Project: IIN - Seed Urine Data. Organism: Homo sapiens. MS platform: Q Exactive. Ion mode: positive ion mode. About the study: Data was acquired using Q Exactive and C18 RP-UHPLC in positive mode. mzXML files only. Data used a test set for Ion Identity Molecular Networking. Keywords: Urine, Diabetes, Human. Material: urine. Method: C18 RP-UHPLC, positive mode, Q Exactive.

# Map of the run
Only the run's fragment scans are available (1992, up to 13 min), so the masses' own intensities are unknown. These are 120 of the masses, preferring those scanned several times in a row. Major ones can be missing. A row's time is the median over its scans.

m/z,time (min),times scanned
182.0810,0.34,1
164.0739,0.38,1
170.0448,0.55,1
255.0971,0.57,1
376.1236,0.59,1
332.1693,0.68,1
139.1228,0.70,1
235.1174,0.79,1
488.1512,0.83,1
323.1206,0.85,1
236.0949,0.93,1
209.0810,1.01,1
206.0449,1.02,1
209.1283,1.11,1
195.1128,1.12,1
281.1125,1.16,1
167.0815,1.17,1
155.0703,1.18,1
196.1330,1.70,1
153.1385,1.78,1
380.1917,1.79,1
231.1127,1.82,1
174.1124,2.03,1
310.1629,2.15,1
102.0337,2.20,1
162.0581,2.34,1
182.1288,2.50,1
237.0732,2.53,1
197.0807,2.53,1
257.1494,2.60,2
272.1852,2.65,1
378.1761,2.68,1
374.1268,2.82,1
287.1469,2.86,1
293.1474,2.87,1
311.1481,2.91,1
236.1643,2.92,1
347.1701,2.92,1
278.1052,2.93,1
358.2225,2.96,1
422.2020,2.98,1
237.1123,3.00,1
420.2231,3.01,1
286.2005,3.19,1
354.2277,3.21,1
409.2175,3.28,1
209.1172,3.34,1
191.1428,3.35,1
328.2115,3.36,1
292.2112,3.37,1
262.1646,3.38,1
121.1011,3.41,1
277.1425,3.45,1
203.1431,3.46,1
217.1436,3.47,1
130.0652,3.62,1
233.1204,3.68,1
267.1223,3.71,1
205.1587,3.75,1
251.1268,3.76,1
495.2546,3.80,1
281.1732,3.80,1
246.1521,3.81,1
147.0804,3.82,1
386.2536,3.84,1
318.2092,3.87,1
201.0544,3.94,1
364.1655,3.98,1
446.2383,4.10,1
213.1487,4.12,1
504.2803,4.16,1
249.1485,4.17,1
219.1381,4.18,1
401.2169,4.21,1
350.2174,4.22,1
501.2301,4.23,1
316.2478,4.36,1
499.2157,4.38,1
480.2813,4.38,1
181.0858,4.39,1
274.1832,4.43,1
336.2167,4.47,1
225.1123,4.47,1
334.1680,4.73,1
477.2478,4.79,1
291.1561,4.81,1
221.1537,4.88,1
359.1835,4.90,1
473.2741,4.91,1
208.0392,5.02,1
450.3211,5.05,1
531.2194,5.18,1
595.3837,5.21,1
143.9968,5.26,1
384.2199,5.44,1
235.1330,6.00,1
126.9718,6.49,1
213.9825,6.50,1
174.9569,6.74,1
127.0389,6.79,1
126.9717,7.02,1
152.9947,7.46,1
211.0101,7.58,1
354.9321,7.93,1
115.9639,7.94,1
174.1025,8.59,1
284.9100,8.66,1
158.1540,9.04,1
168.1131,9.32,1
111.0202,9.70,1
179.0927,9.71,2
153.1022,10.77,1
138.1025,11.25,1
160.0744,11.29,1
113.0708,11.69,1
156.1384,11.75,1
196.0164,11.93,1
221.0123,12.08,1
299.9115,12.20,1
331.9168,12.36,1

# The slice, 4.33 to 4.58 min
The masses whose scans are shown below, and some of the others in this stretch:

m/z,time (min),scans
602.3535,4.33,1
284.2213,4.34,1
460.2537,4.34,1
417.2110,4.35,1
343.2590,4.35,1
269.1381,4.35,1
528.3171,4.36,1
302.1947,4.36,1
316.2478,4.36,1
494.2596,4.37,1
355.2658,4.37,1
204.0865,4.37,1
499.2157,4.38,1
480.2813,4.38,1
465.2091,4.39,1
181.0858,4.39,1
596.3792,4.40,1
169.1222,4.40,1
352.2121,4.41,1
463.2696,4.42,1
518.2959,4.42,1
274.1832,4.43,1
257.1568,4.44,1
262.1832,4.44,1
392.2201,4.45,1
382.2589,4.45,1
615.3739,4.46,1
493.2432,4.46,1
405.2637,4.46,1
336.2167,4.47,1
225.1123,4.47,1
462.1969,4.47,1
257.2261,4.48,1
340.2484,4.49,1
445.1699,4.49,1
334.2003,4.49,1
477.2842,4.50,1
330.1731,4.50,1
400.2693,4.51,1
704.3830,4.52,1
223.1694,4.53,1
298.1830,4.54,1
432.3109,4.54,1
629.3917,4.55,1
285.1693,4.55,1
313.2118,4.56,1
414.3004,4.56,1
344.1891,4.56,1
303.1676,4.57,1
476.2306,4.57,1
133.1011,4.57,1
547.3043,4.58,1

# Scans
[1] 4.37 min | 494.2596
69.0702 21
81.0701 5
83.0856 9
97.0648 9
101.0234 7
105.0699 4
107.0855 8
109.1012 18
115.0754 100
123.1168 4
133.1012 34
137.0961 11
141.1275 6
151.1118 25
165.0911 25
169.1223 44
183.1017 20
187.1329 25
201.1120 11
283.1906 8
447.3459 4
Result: Ion C22H40NO11+, likely [M+NH4]+ of C22H36O11; structure open. (p = 0.77).
Peak formulas, by exact mass:
- 283.1906: C16H27O4+
- 201.1120: C10H17O4+
- 187.1329: C10H19O3+
- 183.1017: C10H15O3+
- 169.1223: C10H17O2+
- 165.0911: C10H13O2+
- 151.1118: C10H15O+
- 141.1275: C9H17O+
- 137.0961: C9H13O+
- 133.1012: C10H13+
- 123.1168: C9H15+
- 115.0754: C6H11O2+
- 109.1012: C8H13+
- 107.0855: C8H11+
- 105.0699: C8H9+
- 101.0234: C4H5O3+
- 97.0648: C6H9O+
- 83.0856: C6H11+
- 81.0701: C6H9+
- 69.0702: C5H9+

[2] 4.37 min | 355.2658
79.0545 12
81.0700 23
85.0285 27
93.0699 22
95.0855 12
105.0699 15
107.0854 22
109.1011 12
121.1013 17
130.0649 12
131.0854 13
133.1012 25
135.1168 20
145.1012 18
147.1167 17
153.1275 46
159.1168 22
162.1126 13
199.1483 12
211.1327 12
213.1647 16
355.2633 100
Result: Low-mass fragments fit 153.1275 C10H17O+, 147.1167 C11H15+, 145.1012 C11H13+, 135.1168 C10H15+, 133.1012 C10H13+, 131.0854 C10H11+, 130.0649 C9H8N+, 121.1013 C9H13+, 109.1011 C8H13+, 107.0854 C8H11+, 105.0699 C8H9+, 95.0855 C7H11+, 93.0699 C7H9+, 85.0285 C4H5O2+, 81.0700 C6H9+, 79.0545 C6H7+. Commonly read as 130.0649 (indole methylene), though other structures fit.

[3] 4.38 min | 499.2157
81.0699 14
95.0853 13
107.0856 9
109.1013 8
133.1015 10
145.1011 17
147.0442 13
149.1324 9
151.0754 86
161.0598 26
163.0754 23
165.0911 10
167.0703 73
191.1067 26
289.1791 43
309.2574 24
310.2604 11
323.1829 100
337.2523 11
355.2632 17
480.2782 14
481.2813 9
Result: Elutes with scan 1, and the two masses fit one molecule, C22H36O11, as [M+NH4]+ there and [M+Na]+ here. That would make the ion C22H36NaO11+.
Peak formulas, by exact mass:
- 323.1829: C16H28NaO5+
- 289.1791: C18H25O3+
- 191.1067: C12H15O2+
- 167.0703: C9H11O3+
- 165.0911: C10H13O2+
- 163.0754: C10H11O2+
- 161.0598: C10H9O2+
- 151.0754: C9H11O2+
- 149.1324: C11H17+
- 147.0442: C9H7O2+
- 145.1011: C11H13+
- 133.1015: C10H13+
- 109.1013: C8H13+
- 107.0856: C8H11+
- 95.0853: C7H11+
- 81.0699: C6H9+

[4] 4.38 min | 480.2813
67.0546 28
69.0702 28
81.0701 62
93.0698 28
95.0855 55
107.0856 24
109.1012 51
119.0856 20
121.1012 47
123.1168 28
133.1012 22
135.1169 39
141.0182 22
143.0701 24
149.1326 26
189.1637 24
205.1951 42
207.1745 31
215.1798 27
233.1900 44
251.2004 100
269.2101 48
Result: Ion C22H42NO10+, likely [M+NH4]+ of C22H38O10; structure open. (p = 0.72).
Peak formulas, by exact mass:
- 269.2101: C16H29O3+
- 251.2004: C16H27O2+
- 233.1900: C16H25O+
- 215.1798: C16H23+
- 207.1745: C14H23O+
- 205.1951: C15H25+
- 189.1637: C14H21+
- 149.1326: C11H17+
- 143.0701: C7H11O3+
- 141.0182: C6H5O4+
- 135.1169: C10H15+
- 133.1012: C10H13+
- 123.1168: C9H15+
- 121.1012: C9H13+
- 119.0856: C9H11+
- 109.1012: C8H13+
- 107.0856: C8H11+
- 95.0855: C7H11+
- 93.0698: C7H9+
- 81.0701: C6H9+
- 69.0702: C5H9+
- 67.0546: C5H7+

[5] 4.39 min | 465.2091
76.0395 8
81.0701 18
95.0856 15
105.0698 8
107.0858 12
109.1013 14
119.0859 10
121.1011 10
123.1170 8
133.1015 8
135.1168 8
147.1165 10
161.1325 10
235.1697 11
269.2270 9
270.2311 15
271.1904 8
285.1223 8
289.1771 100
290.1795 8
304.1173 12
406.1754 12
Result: Tentative composition C22H34NaO9+. (p = 0.81).
Peak formulas, by exact mass:
- 289.1771: C16H26NaO3+
- 271.1904: C15H27O4+
- 269.2270: C20H29+
- 235.1697: C15H23O2+
- 161.1325: C12H17+
- 147.1165: C11H15+
- 135.1168: C10H15+
- 133.1015: C10H13+
- 123.1170: C9H15+
- 121.1011: C9H13+
- 119.0859: C9H11+
- 109.1013: C8H13+
- 107.0858: C8H11+
- 105.0698: C8H9+
- 95.0856: C7H11+
- 81.0701: C6H9+

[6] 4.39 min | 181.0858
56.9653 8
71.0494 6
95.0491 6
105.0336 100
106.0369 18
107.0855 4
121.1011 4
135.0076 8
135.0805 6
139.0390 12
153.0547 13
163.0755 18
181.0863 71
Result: Ion C10H13O3+, likely [M+H]+ of C10H12O3; structure open. (p = 0.93).
Possible structures for C10H12O3 [M+H]+ (probability):
- 2-hydroxypropyl benzoate, CC(O)COC(=O)c1ccccc1: 14%
- none of these: 86%
Peak formulas, by exact mass:
- 181.0863: precursor
- 163.0755: C10H11O2+
- 153.0547: C8H9O3+
- 139.0390: C7H7O3+
- 135.0805: C9H11O+
- 107.0855: C8H11+
- 105.0336: C7H5O+
- 95.0491: C6H7O+
- 71.0494: C4H7O+

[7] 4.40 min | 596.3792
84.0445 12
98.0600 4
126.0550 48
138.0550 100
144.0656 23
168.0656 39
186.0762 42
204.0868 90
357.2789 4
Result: [M+H]+ of C32H53NO9; a weak lead is CC(=O)NC1C(OC2CC3C4CCC(C(C)CCC(=O)O)C4(C)CCC3C3(C)CCC(O)CC23)OC(CO)C(O)C1O or something close to it. (p = 0.52). Class: Steroids and steroid derivatives.
Possible structures for C32H53NO9 [M+H]+ (probability):
- CC(=O)NC1C(OC2CC3C4CCC(C(C)CCC(=O)O)C4(C)CCC3C3(C)CCC(O)CC23)OC(CO)C(O)C1O: 11%
- CC(=O)NC1C(OC2CCC3(C)C(C2)CC(O)C2C3CCC3(C)C(C(C)CCC(=O)O)CCC23)OC(CO)C(O)C1O: 8%
- CC(=O)NC1C(OC2CC3CC(O)CCC3(C)C3CCC4(C)C(C(C)CCC(=O)O)CCC4C23)OC(CO)C(O)C1O: 5%
- CC(=O)NC1C(OC2CCC3(C)C(CCC4C3CC(O)C3(C)C(C(C)CCC(=O)O)CCC43)C2)OC(CO)C(O)C1O: 5%
- CC(=O)NC1C(OC2CCC3(C)C(C2)C(O)CC2C4CCC(C(C)CCC(=O)O)C4(C)CCC23)OC(CO)C(O)C1O: 4%
- none of these: 67%
Peak formulas, by exact mass:
- 357.2789: C24H37O2+
- 204.0868: C8H14NO5+
- 186.0762: C8H12NO4+
- 168.0656: C8H10NO3+
- 144.0656: C6H10NO3+
- 138.0550: C7H8NO2+
- 126.0550: C6H8NO2+
- 98.0600: C5H8NO+
- 84.0445: C4H6NO+

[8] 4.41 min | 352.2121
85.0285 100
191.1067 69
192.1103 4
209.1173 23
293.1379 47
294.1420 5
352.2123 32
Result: Composition C19H30NO5+; not identified further. (p = 0.98).
Peak formulas, by exact mass:
- 352.2123: precursor
- 293.1379: C16H21O5+
- 209.1173: C12H17O3+
- 191.1067: C12H15O2+
- 85.0285: C4H5O2+

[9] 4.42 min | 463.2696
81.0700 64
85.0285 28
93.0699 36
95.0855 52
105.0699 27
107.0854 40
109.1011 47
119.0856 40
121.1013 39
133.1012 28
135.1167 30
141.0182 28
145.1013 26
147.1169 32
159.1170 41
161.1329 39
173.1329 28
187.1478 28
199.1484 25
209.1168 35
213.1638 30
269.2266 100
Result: Tentative composition C26H39O7+. (p = 0.59).
Peak formulas, by exact mass:
- 269.2266: C20H29+
- 213.1638: C16H21+
- 209.1168: C12H17O3+
- 199.1484: C15H19+
- 187.1478: C14H19+
- 173.1329: C13H17+
- 161.1329: C12H17+
- 159.1170: C12H15+
- 147.1169: C11H15+
- 145.1013: C11H13+
- 141.0182: C6H5O4+
- 135.1167: C10H15+
- 133.1012: C10H13+
- 121.1013: C9H13+
- 119.0856: C9H11+
- 109.1011: C8H13+
- 107.0854: C8H11+
- 105.0699: C8H9+
- 95.0855: C7H11+
- 93.0699: C7H9+
- 85.0285: C4H5O2+
- 81.0700: C6H9+

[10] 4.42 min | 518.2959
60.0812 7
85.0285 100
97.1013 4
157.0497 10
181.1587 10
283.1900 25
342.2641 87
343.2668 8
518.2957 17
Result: Precursor loses C6H8O6 to 342.2641. Formula candidates: C25H44NO10+, score 0.86. If C25H44NO10+: assigned ions: 342.2641 C19H36NO4+, 283.1900 C16H27O4+, 181.1587 C12H21O+, 157.0497 C7H9O4+, 97.1013 C7H13+, 85.0285 C4H5O2+.

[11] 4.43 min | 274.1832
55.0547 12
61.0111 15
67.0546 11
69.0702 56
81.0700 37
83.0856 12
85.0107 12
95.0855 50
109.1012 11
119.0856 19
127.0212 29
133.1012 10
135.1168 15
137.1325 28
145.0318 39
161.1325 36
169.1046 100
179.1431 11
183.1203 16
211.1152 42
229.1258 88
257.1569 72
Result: Composition C14H28NO2S+; not identified further. (p = 0.93).
Peak formulas, by exact mass:
- 257.1569: C14H25O2S+
- 229.1258: C12H21O2S+
- 211.1152: C12H19OS+
- 183.1203: C11H19S+
- 179.1431: C12H19O+
- 169.1046: C10H17S+
- 161.1325: C12H17+
- 145.0318: C6H9O2S+
- 137.1325: C10H17+
- 135.1168: C10H15+
- 133.1012: C10H13+
- 127.0212: C6H7OS+
- 119.0856: C9H11+
- 109.1012: C8H13+
- 95.0855: C7H11+
- 85.0107: C4H5S+
- 83.0856: C6H11+
- 81.0700: C6H9+
- 69.0702: C5H9+
- 67.0546: C5H7+
- 61.0111: C2H5S+
- 55.0547: C4H7+

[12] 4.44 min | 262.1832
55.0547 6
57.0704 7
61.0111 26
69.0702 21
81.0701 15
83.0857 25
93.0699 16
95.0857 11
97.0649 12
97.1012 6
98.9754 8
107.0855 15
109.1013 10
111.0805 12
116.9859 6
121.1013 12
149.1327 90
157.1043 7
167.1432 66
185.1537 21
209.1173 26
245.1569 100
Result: Formula only (level 4): C13H27NO2S, [M+H]+.
Peak formulas, by exact mass:
- 245.1569: C13H25O2S+
- 185.1537: C11H21O2+
- 167.1432: C11H19O+
- 157.1043: C9H17S+
- 149.1327: C11H17+
- 121.1013: C9H13+
- 111.0805: C7H11O+
- 109.1013: C8H13+
- 107.0855: C8H11+
- 97.1012: C7H13+
- 97.0649: C6H9O+
- 95.0857: C7H11+
- 93.0699: C7H9+
- 83.0857: C6H11+
- 81.0701: C6H9+
- 69.0702: C5H9+
- 61.0111: C2H5S+
- 57.0704: C4H9+
- 55.0547: C4H7+

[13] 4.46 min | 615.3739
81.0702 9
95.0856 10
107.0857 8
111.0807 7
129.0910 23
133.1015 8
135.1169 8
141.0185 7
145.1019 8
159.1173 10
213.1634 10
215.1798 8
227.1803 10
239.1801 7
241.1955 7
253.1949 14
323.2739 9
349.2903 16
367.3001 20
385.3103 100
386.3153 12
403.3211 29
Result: Ion C32H55O11+, likely [M+H]+ of C32H54O11; structure open. (p = 0.93). Class: Steroids and steroid derivatives.
Peak formulas, by exact mass:
- 403.3211: C26H43O3+
- 385.3103: C26H41O2+
- 323.2739: C24H35+
- 253.1949: C19H25+
- 241.1955: C18H25+
- 239.1801: C18H23+
- 227.1803: C17H23+
- 215.1798: C16H23+
- 213.1634: C16H21+
- 159.1173: C12H15+
- 145.1019: C11H13+
- 141.0185: C6H5O4+
- 135.1169: C10H15+
- 133.1015: C10H13+
- 129.0910: C7H13O2+
- 111.0807: C7H11O+
- 107.0857: C8H11+
- 95.0856: C7H11+
- 81.0702: C6H9+

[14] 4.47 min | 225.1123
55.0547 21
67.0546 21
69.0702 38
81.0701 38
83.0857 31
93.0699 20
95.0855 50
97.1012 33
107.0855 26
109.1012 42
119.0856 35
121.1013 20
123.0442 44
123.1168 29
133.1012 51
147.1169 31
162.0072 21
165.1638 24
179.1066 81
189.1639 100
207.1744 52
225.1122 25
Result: Ion C12H17O4+, likely [M+H]+ of C12H16O4; structure open. (p = 0.77).
Peak formulas, by exact mass:
- 225.1122: precursor
- 179.1066: C11H15O2+
- 147.1169: C11H15+
- 133.1012: C10H13+
- 123.1168: C9H15+
- 123.0442: C7H7O2+
- 121.1013: C9H13+
- 119.0856: C9H11+
- 109.1012: C8H13+
- 107.0855: C8H11+
- 97.1012: C7H13+
- 95.0855: C7H11+
- 93.0699: C7H9+
- 83.0857: C6H11+
- 81.0701: C6H9+
- 69.0702: C5H9+
- 67.0546: C5H7+
- 55.0547: C4H7+

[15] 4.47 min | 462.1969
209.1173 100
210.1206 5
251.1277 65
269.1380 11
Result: Ion C20H32NO11+, likely [M+NH4]+ of C20H28O11; structure open. (p = 0.99).
Peak formulas, by exact mass:
- 269.1380: C14H21O5+
- 251.1277: C14H19O4+
- 209.1173: C12H17O3+

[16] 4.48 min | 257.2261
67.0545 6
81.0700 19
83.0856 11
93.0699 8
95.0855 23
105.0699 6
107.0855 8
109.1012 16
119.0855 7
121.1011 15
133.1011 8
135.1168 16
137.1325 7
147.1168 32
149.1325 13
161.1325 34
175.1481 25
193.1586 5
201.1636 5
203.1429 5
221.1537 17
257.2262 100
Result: Composition C19H29+; not identified further. (p = 1.00). Class: Steroids and steroid derivatives.
Possible structures (probability):
- Androstane-3,17-diol, CC12CCC3C(CCC4CC(O)CCC43C)C1CCC2O as [M+H-2H2O]+: 14%
- CC12CCCC1C1CC=C3CC(O)CCC3(C)C1CC2 as [M+H-H2O]+: 9%
- CC12CCCC=C1CCC1C2CCC2(C)C(O)CCC12 as [M+H-H2O]+: 9%
- none of these: 68%
Peak formulas, by exact mass:
- 257.2262: precursor
- 201.1636: C15H21+
- 175.1481: C13H19+
- 161.1325: C12H17+
- 149.1325: C11H17+
- 147.1168: C11H15+
- 137.1325: C10H17+
- 135.1168: C10H15+
- 133.1011: C10H13+
- 121.1011: C9H13+
- 119.0855: C9H11+
- 109.1012: C8H13+
- 107.0855: C8H11+
- 105.0699: C8H9+
- 95.0855: C7H11+
- 93.0699: C7H9+
- 83.0856: C6H11+
- 81.0700: C6H9+
- 67.0545: C5H7+

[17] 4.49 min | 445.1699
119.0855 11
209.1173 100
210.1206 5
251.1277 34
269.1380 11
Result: Appears at about the same time as scan 15, and together they fit one molecule, C20H28O11, as [M+NH4]+ there and [M+H]+ here. So this ion is probably C20H29O11+.
Possible structures for C20H28O11 [M+H]+ (probability):
- CCCCCc1oc(CCC(=O)OC2OC(C(=O)O)C(O)C(O)C2O)c(C(=O)O)c1C (in silico): 11%
- none of these: 89%
Peak formulas, by exact mass:
- 269.1380: C14H21O5+
- 251.1277: C14H19O4+
- 209.1173: C12H17O3+
- 119.0855: C9H11+

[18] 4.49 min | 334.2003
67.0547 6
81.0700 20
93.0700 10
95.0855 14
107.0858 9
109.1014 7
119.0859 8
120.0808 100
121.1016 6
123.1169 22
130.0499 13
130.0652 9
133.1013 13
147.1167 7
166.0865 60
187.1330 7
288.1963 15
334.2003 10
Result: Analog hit: Phe-C9:0 | CCCCCCCCC(=O)NC(Cc1ccccc1)C(=O)O | [M+H]+ | delta +27.9949 | +CO. Formula C19H27NO4, [M+H]+. The link is tentative.
Peak formulas, by exact mass:
- 334.2003: precursor
- 288.1963: C18H26NO2+
- 166.0865: C9H12NO2+
- 147.1167: C11H15+
- 133.1013: C10H13+
- 123.1169: C9H15+
- 121.1016: C9H13+
- 120.0808: C8H10N+
- 119.0859: C9H11+
- 109.1014: C8H13+
- 107.0858: C8H11+
- 95.0855: C7H11+
- 93.0700: C7H9+
- 81.0700: C6H9+
- 67.0547: C5H7+

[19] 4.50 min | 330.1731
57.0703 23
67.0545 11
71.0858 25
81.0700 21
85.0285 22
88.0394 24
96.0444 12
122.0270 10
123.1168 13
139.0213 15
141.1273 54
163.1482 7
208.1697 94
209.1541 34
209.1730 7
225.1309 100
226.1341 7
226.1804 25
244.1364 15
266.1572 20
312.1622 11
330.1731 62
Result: Composition C16H28NO4S+; not identified further. (p = 0.99). Class: Carboxylic acids and derivatives.
Peak formulas, by exact mass:
- 330.1731: precursor
- 312.1622: C16H26NO3S+
- 266.1572: C15H24NOS+
- 244.1364: C12H22NO2S+
- 226.1804: C13H24NO2+
- 225.1309: C13H21OS+
- 209.1541: C13H21O2+
- 208.1697: C13H22NO+
- 163.1482: C12H19+
- 141.1273: C9H17O+
- 139.0213: C7H7OS+
- 123.1168: C9H15+
- 122.0270: C3H8NO2S+
- 96.0444: C5H6NO+
- 88.0394: C3H6NO2+
- 85.0285: C4H5O2+
- 81.0700: C6H9+
- 71.0858: C5H11+
- 67.0545: C5H7+
- 57.0703: C4H9+

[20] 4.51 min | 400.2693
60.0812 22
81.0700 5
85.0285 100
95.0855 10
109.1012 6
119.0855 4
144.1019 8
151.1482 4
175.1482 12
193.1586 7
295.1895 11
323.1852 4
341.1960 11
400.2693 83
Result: Lipid: CAR 14:2;O2 (C21H37NO6, [M+H]+).
Peak formulas, by exact mass:
- 400.2693: precursor
- 341.1960: C18H29O6+
- 323.1852: C18H27O5+
- 295.1895: C17H27O4+
- 193.1586: C13H21O+
- 175.1482: C13H19+
- 151.1482: C11H19+
- 144.1019: C7H14NO2+
- 119.0855: C9H11+
- 109.1012: C8H13+
- 95.0855: C7H11+
- 85.0285: C4H5O2+
- 81.0700: C6H9+
- 60.0812: C3H10N+

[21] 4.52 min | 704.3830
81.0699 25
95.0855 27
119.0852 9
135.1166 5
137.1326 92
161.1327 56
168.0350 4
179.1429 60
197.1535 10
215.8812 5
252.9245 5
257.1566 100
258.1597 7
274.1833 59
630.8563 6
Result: Low-mass fragments fit 161.1327 C12H17+, 137.1326 C10H17+, 135.1166 C10H15+, 119.0852 C9H11+, 95.0855 C7H11+, 81.0699 C6H9+. Formula candidates: C38H58NO9S+, score 0.12.

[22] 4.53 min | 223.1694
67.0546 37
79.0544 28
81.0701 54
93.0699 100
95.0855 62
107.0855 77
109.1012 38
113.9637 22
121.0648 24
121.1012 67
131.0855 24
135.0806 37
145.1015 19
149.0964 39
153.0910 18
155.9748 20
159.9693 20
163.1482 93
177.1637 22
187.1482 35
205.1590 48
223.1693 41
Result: Composition C14H23O2+; not identified further. (p = 1.00).
Peak formulas, by exact mass:
- 223.1693: precursor
- 205.1590: C14H21O+
- 187.1482: C14H19+
- 177.1637: C13H21+
- 163.1482: C12H19+
- 153.0910: C9H13O2+
- 149.0964: C10H13O+
- 145.1015: C11H13+
- 135.0806: C9H11O+
- 121.1012: C9H13+
- 121.0648: C8H9O+
- 109.1012: C8H13+
- 107.0855: C8H11+
- 95.0855: C7H11+
- 93.0699: C7H9+
- 81.0701: C6H9+
- 79.0544: C6H7+
- 67.0546: C5H7+

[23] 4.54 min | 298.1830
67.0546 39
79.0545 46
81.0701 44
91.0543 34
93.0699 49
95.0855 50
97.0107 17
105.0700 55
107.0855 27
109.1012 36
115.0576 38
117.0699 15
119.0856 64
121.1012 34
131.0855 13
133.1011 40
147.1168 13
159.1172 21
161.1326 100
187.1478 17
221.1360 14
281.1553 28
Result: Tentative composition C16H28NO2S+. This ion alone may not settle the call. (p = 0.57).
Peak formulas, by exact mass:
- 187.1478: C14H19+
- 161.1326: C12H17+
- 159.1172: C12H15+
- 147.1168: C11H15+
- 133.1011: C10H13+
- 131.0855: C10H11+
- 121.1012: C9H13+
- 119.0856: C9H11+
- 117.0699: C9H9+
- 115.0576: C6H11S+
- 109.1012: C8H13+
- 107.0855: C8H11+
- 105.0700: C8H9+
- 97.0107: C5H5S+
- 95.0855: C7H11+
- 93.0699: C7H9+
- 91.0543: C7H7+
- 81.0701: C6H9+
- 79.0545: C6H7+
- 67.0546: C5H7+

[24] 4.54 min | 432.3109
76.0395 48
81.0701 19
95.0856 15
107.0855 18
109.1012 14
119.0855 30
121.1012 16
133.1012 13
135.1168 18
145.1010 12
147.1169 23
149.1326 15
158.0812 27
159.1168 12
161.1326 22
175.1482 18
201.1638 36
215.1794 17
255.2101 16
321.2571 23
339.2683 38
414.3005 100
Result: C26H43NO5, seen as [M+H-H2O]+. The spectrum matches Glycoursodeoxycholic acid, C12(C)CCC(O)CC1CC(O)C1C2CCC2(C)C(C(C)CCC(=O)NCC(=O)O)CCC12 (MSI level 2). (Lipids and lipid-like molecules / Steroids and steroid derivatives).
Peak formulas, by exact mass:
- 414.3005: C26H40NO3+
- 339.2683: C24H35O+
- 321.2571: C24H33+
- 215.1794: C16H23+
- 201.1638: C15H21+
- 175.1482: C13H19+
- 161.1326: C12H17+
- 159.1168: C12H15+
- 158.0812: C7H12NO3+ (*C(C)CCC(=O)NCC(=O)O)
- 149.1326: C11H17+
- 147.1169: C11H15+
- 145.1010: C11H13+
- 135.1168: C10H15+
- 133.1012: C10H13+
- 121.1012: C9H13+
- 119.0855: C9H11+
- 109.1012: C8H13+
- 107.0855: C8H11+
- 95.0856: C7H11+
- 81.0701: C6H9+
- 76.0395: C2H6NO2+

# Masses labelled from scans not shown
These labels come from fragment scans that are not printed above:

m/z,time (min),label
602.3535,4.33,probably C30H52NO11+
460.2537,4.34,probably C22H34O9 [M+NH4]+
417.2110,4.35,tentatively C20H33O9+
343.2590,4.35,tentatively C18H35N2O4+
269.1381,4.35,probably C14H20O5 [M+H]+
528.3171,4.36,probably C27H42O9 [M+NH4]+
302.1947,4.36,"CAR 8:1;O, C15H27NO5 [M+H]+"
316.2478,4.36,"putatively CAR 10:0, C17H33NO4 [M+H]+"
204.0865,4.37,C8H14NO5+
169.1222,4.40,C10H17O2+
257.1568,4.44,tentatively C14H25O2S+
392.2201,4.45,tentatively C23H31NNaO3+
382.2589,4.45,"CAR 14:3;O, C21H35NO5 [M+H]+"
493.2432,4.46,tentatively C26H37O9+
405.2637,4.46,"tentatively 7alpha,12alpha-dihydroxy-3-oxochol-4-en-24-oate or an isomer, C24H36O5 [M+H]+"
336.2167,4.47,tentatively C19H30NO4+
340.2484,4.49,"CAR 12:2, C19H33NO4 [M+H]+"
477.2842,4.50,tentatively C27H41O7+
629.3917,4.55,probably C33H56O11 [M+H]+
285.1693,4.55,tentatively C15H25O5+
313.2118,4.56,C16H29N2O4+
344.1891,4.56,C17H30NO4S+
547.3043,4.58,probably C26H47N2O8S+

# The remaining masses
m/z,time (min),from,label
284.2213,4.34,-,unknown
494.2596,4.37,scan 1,probably C22H36O11 [M+NH4]+
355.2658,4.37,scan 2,unknown
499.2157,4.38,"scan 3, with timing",probably [M+Na]+ of the molecule that gives 494.2596 (C22H36O11)
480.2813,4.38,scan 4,probably C22H38O10 [M+NH4]+
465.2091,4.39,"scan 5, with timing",probably [M+Na]+ of the molecule that gives 460.2537 (C22H34O9)
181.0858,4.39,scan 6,probably C10H12O3 [M+H]+
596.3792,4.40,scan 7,"tentatively CC(=O)NC1C(OC2CC3C4CCC(C(C)CCC(=O)O)C4(C)CCC3C3(C)CCC(O)CC23)OC(CO)C(O)C1O or an isomer, C32H53NO9 [M+H]+"
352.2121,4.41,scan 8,C19H30NO5+
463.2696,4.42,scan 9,tentatively C26H39O7+
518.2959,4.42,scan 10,unknown
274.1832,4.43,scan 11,C14H28NO2S+
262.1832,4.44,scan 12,probably C13H27NO2S [M+H]+
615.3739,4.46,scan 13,probably C32H54O11 [M+H]+
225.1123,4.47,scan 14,probably C12H16O4 [M+H]+
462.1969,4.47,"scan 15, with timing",probably [M+NH4]+ of the molecule that gives 445.1699 (C20H28O11)
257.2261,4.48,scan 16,C19H29+
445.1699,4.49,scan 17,probably C20H28O11 [M+H]+
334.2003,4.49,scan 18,probably C19H27NO4 [M+H]+
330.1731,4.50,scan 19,C16H28NO4S+
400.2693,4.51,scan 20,"CAR 14:2;O2, C21H37NO6 [M+H]+"
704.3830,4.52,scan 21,unknown
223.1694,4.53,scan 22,C14H23O2+
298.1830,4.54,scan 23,tentatively C16H28NO2S+
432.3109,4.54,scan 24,"putatively Glycoursodeoxycholic acid, C26H43NO5 [M+H-H2O]+"
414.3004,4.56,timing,probably [M+H-2H2O]+ of the molecule that gives 432.3109 (putatively Glycoursodeoxycholic acid)
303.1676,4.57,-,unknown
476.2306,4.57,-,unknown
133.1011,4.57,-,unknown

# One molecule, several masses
- At 4.34 min, 2 masses probably come from one molecule, C22H34O9: 460.2537 [M+NH4]+ and 465.2091 [M+Na]+.
- At 4.37 min, 2 masses probably come from one molecule, C22H36O11: 494.2596 [M+NH4]+ and 499.2157 [M+Na]+.
- At 4.49 min, 2 masses probably come from one molecule, C20H28O11: 445.1699 [M+H]+ and 462.1969 [M+NH4]+.
- At 4.54 min, 2 masses probably come from one molecule, putatively Glycoursodeoxycholic acid (C26H43NO5): 432.3109 [M+H-H2O]+ and 414.3004 [M+H-2H2O]+.